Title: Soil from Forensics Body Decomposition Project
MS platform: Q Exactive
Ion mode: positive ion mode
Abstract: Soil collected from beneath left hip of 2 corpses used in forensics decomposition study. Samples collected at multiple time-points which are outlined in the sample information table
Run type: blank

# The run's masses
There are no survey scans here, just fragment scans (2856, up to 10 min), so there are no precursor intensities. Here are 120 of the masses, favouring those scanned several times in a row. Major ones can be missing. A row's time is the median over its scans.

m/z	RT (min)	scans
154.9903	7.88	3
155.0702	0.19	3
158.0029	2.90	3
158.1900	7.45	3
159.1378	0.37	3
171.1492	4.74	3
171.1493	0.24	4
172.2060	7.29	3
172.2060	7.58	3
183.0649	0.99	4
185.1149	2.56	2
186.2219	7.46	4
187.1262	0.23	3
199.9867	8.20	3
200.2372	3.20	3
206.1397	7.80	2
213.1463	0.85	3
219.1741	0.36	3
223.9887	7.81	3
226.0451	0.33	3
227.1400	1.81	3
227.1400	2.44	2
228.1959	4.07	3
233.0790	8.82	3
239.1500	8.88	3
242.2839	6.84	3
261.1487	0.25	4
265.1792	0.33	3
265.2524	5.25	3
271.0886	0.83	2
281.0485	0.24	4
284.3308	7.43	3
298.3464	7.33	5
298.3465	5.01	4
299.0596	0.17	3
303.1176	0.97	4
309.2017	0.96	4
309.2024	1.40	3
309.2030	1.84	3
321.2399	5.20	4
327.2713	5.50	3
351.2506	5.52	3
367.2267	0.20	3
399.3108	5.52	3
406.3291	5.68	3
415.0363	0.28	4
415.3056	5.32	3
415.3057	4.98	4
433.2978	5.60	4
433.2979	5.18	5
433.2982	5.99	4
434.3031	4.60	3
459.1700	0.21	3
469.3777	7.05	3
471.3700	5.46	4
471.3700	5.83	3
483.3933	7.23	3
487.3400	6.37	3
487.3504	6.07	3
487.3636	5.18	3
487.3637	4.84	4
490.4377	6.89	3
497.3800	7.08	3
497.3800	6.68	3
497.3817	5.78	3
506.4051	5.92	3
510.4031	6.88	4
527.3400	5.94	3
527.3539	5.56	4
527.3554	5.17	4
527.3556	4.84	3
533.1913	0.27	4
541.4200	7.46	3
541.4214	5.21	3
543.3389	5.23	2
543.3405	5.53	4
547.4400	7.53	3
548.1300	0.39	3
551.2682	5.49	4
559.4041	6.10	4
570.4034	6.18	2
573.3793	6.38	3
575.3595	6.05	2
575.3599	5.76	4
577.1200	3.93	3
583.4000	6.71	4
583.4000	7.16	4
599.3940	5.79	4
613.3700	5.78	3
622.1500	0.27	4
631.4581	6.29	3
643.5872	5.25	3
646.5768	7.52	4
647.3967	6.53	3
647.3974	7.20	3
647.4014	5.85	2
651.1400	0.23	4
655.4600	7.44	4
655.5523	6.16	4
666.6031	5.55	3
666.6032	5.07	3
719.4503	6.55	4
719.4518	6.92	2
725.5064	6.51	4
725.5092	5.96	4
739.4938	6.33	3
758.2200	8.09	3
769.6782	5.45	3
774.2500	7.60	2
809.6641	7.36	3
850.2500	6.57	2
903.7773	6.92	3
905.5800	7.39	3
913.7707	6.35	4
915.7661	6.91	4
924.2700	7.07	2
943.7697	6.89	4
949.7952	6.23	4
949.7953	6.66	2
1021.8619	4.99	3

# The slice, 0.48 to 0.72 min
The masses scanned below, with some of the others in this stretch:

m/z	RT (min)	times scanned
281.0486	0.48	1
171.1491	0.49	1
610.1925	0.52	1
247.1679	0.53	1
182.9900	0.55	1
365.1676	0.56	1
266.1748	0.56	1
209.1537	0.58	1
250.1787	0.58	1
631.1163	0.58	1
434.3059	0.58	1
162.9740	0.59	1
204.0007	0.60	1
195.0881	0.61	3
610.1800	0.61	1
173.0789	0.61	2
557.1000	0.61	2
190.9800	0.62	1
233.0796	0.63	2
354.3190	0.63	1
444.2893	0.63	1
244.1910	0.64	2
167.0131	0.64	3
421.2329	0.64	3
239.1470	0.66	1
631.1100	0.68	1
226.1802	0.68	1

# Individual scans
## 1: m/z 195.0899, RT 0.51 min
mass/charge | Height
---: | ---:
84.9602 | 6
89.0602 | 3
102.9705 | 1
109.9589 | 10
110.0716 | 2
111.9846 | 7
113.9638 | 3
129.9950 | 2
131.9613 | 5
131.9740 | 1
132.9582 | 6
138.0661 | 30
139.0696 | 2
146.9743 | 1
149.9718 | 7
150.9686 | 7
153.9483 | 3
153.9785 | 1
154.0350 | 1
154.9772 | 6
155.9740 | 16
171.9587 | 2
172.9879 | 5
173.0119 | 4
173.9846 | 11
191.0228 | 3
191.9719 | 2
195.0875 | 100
Probably not a sample metabolite as such: calcium adduct ion, CaC4H17N3O3+. Estimated probability 0.59.

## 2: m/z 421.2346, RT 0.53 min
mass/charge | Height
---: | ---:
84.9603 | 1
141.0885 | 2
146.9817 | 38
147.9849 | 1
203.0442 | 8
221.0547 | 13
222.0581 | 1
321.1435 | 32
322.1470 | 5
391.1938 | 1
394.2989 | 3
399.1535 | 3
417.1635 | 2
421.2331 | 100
C18H39NaO7P+; most likely C18H39O7P as [M+Na]+. No structure assigned. Estimated probability 0.99. Likely class: Organic phosphoric acids and derivatives.
Annotated peaks:
m/z 421.2331 C18H39NaO7P+ precursor
m/z 321.1435 C12H27NaO6P+
m/z 221.0547 C6H15NaO5P+
m/z 203.0442 C6H13NaO4P+
m/z 146.9817 C2H5NaO4P+
m/z 141.0885 C6H14NaO2+

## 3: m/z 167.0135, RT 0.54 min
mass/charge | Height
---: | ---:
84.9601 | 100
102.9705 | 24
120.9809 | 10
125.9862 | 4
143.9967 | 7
Likely inorganic or metal-containing ion. Estimated probability 0.80.

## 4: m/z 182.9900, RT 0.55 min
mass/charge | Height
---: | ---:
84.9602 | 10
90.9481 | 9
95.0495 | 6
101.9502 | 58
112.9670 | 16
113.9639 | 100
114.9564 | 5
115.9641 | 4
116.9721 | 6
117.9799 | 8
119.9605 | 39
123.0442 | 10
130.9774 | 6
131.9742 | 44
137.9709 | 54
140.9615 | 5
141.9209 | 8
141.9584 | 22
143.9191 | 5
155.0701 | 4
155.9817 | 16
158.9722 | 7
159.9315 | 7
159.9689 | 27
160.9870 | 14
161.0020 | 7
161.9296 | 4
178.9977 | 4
Likely inorganic or metal-containing ion. Estimated probability 0.80.

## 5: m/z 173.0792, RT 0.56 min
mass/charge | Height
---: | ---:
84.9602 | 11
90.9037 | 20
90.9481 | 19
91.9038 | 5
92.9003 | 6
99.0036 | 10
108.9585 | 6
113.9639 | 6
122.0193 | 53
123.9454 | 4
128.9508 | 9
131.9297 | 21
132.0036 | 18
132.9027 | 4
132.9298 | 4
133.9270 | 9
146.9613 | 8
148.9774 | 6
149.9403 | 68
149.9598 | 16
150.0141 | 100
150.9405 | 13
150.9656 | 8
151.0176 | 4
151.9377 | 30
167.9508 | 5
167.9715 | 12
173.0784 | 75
Ion formula probably C6H14NaO4+. This spectrum alone may not be enough to confirm it. Some main peaks are unassigned, so the spectrum may be mixed.

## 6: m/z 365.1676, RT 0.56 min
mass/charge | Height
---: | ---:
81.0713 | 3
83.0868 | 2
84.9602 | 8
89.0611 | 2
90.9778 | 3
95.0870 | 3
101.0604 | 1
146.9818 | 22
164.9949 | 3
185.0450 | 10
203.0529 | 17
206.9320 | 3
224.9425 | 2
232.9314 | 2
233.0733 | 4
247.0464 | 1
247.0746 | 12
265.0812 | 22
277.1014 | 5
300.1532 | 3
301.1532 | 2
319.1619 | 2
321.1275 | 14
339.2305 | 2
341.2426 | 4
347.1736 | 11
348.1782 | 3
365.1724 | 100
Losses from the precursor: CH2O2 to 319.1619, CH2O2 + H2O to 301.1532. By mass alone: 101.0604 C5H9O2+.

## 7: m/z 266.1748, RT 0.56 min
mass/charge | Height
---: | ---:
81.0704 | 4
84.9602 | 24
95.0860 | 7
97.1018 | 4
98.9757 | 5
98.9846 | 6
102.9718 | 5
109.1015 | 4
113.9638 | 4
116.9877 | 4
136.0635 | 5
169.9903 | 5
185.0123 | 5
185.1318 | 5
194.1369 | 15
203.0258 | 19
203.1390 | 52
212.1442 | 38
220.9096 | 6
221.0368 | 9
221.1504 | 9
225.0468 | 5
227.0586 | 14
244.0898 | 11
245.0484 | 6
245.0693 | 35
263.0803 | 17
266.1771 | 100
Ion formula probably C15H24NO3+. Some main peaks are unassigned, so the spectrum may be mixed.

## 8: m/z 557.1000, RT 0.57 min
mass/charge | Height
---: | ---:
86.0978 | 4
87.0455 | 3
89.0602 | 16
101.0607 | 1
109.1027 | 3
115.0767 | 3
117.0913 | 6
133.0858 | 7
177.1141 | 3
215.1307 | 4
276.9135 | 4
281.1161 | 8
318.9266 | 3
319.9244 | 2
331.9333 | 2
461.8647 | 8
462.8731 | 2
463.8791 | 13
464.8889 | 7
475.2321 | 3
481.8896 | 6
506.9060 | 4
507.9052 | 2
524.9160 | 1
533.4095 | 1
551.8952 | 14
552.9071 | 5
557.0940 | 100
By mass alone: 117.0913 C6H13O2+, 101.0607 C5H9O2+, 89.0602 C4H9O2+. Often a marker: 89.0602 (polyethylene glycol unit); isomers are possible.

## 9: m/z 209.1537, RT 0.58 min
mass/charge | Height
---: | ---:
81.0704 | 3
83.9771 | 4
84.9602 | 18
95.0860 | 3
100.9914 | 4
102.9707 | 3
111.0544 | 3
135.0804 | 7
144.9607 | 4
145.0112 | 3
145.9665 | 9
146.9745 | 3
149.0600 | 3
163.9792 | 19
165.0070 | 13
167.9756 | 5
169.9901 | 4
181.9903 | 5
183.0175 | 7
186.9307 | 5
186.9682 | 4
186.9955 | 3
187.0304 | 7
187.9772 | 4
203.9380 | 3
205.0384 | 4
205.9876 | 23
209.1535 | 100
Ion formula probably C13H21O2+.

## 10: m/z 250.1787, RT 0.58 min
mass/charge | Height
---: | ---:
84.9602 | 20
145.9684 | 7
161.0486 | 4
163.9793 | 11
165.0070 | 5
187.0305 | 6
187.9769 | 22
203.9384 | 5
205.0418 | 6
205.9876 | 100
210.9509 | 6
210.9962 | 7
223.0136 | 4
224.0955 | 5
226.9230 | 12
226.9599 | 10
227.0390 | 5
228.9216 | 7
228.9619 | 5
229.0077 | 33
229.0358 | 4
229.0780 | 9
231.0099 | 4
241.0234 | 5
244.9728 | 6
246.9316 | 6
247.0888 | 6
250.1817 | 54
Ion formula probably C15H24NO2+. A better scan would help confirm this. Some main peaks are unassigned, so the spectrum may be mixed.

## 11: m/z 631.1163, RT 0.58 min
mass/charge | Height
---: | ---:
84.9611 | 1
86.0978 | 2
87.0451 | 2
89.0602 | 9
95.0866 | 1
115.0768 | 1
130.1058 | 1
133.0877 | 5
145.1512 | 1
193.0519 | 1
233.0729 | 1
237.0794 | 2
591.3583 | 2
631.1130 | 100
By mass alone: 89.0602 C4H9O2+, 87.0451 C4H7O2+. Often a marker: 89.0602 (polyethylene glycol unit); isomers are possible.

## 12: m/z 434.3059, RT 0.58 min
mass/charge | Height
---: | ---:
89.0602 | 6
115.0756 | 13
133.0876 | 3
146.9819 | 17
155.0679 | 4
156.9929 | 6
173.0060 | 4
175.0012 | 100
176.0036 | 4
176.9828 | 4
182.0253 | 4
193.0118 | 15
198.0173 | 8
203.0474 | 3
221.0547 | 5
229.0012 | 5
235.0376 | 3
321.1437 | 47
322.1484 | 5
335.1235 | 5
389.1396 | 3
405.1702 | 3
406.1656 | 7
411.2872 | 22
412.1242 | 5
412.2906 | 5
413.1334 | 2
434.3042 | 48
By mass alone: 115.0756 C6H11O2+, 89.0602 C4H9O2+.

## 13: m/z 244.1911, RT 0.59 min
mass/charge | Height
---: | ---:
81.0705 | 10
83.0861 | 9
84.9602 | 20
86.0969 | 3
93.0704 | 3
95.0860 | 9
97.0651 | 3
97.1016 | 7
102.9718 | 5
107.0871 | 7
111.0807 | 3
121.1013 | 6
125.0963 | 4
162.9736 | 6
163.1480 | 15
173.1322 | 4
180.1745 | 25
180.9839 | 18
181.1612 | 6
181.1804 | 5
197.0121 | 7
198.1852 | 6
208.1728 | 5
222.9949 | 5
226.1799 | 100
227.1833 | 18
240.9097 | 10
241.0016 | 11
[M+H]+ of C13H25NO3; a weak lead is N-Undecanoylglycine, CCCCCCCCCCC(=O)NCC(=O)O or something close to it. Estimated probability 0.52. Likely class: Carboxylic acids and derivatives.
Annotated peaks:
m/z 226.1799 C13H24NO2+ (loss of H2O)
m/z 198.1852 C12H24NO+ (loss of CH2O2)
m/z 180.1745 C12H22N+ (loss of CH2O2 + H2O)
m/z 173.1322 C13H17+
m/z 163.1480 C12H19+
m/z 121.1013 C9H13+
m/z 97.1016 C7H13+
m/z 95.0860 C7H11+
m/z 83.0861 C6H11+
m/z 81.0705 C6H9+

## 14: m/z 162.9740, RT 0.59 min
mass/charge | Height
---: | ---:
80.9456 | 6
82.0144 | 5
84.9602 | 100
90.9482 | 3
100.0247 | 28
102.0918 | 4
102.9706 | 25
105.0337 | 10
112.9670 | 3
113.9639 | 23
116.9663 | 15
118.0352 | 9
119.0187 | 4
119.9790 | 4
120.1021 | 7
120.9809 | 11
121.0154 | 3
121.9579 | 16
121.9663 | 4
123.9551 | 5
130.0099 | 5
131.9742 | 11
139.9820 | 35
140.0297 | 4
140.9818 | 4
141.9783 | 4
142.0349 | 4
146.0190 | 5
Likely inorganic or metal-containing ion. Estimated probability 0.65.

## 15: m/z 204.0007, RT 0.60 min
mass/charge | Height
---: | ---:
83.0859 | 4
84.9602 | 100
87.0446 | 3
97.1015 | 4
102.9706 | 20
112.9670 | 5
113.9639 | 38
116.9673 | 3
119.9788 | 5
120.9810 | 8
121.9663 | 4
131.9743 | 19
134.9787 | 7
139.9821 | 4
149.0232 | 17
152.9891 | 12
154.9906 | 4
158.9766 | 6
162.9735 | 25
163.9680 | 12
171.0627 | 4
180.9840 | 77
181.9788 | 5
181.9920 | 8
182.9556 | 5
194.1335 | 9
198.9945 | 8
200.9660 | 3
Likely inorganic or metal-containing ion. Estimated probability 0.80.

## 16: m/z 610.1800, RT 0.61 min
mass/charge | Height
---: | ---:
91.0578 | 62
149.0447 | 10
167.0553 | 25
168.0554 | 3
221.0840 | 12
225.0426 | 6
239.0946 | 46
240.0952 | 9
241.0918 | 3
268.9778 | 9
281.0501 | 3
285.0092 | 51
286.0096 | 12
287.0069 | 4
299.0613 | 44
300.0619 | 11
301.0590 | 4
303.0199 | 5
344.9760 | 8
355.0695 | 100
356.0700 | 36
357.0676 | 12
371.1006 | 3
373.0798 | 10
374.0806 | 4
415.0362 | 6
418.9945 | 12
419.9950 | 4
Likely siloxane background ion. Estimated probability 0.95.

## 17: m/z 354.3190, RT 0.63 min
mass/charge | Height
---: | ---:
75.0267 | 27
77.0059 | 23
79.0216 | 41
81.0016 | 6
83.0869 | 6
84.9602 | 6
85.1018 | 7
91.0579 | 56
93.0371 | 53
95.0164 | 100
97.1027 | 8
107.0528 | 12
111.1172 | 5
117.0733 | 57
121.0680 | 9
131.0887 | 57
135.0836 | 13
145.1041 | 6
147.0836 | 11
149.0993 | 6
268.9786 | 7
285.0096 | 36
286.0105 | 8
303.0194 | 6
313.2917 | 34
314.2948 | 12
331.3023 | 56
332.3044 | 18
By mass alone: 111.1172 C8H15+, 85.1018 C6H13+.

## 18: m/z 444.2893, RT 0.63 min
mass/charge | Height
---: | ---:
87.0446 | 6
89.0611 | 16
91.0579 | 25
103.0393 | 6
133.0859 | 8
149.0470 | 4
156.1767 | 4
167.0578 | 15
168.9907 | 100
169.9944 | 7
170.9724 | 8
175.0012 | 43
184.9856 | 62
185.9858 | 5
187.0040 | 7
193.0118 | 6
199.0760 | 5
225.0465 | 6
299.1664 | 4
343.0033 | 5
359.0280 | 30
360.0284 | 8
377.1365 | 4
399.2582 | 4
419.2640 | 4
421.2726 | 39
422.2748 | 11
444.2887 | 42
By mass alone: 103.0393 C4H7O3+, 87.0446 C4H7O2+.

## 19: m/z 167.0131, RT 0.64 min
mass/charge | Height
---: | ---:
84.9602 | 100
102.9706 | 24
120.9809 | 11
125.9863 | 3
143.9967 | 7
Likely inorganic or metal-containing ion. Estimated probability 0.80.

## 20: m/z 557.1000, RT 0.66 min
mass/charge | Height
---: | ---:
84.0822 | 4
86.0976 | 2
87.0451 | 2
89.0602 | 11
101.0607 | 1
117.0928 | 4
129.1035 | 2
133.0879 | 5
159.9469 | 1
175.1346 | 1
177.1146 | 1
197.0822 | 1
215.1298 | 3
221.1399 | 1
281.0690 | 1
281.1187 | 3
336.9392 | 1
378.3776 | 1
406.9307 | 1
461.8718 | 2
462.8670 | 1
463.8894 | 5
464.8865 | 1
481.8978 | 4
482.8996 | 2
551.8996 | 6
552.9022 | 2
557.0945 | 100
By mass alone: 101.0607 C5H9O2+, 89.0602 C4H9O2+, 87.0451 C4H7O2+. Often a marker: 89.0602 (polyethylene glycol unit); isomers are possible.

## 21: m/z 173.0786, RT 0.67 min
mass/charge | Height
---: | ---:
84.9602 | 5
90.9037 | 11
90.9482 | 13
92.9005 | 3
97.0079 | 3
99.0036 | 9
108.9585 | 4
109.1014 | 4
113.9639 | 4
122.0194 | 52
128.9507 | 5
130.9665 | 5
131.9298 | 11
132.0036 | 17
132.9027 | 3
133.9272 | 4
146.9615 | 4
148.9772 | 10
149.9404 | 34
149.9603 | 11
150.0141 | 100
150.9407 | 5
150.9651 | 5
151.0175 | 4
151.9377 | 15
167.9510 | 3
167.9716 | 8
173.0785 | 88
Ion formula probably C6H14NaO4+. This spectrum alone may not be enough to confirm it. Some main peaks are unassigned, so the spectrum may be mixed.

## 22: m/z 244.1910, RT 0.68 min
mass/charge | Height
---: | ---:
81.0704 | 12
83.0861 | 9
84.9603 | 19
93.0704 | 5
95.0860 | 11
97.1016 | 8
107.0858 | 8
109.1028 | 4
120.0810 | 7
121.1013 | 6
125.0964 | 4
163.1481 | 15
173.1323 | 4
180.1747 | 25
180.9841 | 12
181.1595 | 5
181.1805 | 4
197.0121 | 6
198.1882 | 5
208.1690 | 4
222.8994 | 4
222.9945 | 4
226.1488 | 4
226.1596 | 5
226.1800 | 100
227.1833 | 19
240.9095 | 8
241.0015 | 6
Level 3: C13H25NO3 | [M+H]+ | N-Undecanoylglycine or isomer | C(CC)CCCCCCCC(=O)NCC(=O)O Chain, branch and double-bond positions are not determined. (Organic acids and derivatives / Carboxylic acids and derivatives).
Annotated peaks:
m/z 226.1800 C13H24NO2+ (loss of H2O)
m/z 181.1595 C12H21O+ (loss of CH5NO2)
m/z 180.1747 C12H22N+ (loss of CH2O2 + H2O)
m/z 173.1323 C13H17+
m/z 163.1481 C12H19+
m/z 121.1013 C9H13+
m/z 107.0858 C8H11+
m/z 97.1016 C7H13+
m/z 95.0860 C7H11+
m/z 83.0861 C6H11+
m/z 81.0704 C6H9+

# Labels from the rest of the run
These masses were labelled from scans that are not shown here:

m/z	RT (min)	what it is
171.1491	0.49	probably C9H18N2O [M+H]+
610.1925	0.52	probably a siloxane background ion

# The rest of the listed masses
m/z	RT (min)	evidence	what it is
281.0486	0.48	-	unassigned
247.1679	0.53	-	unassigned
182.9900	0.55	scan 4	probably an inorganic or metal-containing ion
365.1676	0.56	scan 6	unassigned
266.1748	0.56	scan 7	tentatively C15H24NO3+ (the spectrum may be mixed)
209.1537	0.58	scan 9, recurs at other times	tentatively C13H21O2+ (perhaps background, or a peak's tail)
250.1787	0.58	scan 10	tentatively C15H24NO2+ (the spectrum may be mixed)
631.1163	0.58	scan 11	unassigned
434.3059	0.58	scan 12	unassigned
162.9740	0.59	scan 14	probably an inorganic or metal-containing ion
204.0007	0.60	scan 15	probably an inorganic or metal-containing ion
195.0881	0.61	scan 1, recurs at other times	probably a calcium adduct ion (perhaps background, or a peak's tail)
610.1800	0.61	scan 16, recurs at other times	probably a siloxane background ion (perhaps background, or a peak's tail)
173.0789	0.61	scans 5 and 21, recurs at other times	tentatively C6H14NaO4+ (the spectrum may be mixed) (perhaps background, or a peak's tail)
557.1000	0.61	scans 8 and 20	unassigned
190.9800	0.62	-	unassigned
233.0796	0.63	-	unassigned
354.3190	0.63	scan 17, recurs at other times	unassigned (perhaps background, or a peak's tail)
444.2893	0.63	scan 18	unassigned
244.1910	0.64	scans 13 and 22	tentatively N-Undecanoylglycine or an isomer, C13H25NO3 [M+H]+
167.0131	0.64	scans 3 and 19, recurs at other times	probably an inorganic or metal-containing ion (perhaps background, or a peak's tail)
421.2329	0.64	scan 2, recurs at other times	probably C18H39O7P [M+Na]+ (perhaps background, or a peak's tail)
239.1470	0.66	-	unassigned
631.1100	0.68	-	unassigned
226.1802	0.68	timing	probably [M+H-H2O]+ of the molecule that gives 244.1910 (tentatively N-Undecanoylglycine or an isomer)

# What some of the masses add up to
- At 0.64 min, 2 masses probably come from one molecule, tentatively N-Undecanoylglycine or an isomer (C13H25NO3): 244.1910 [M+H]+ and 226.1802 [M+H-H2O]+.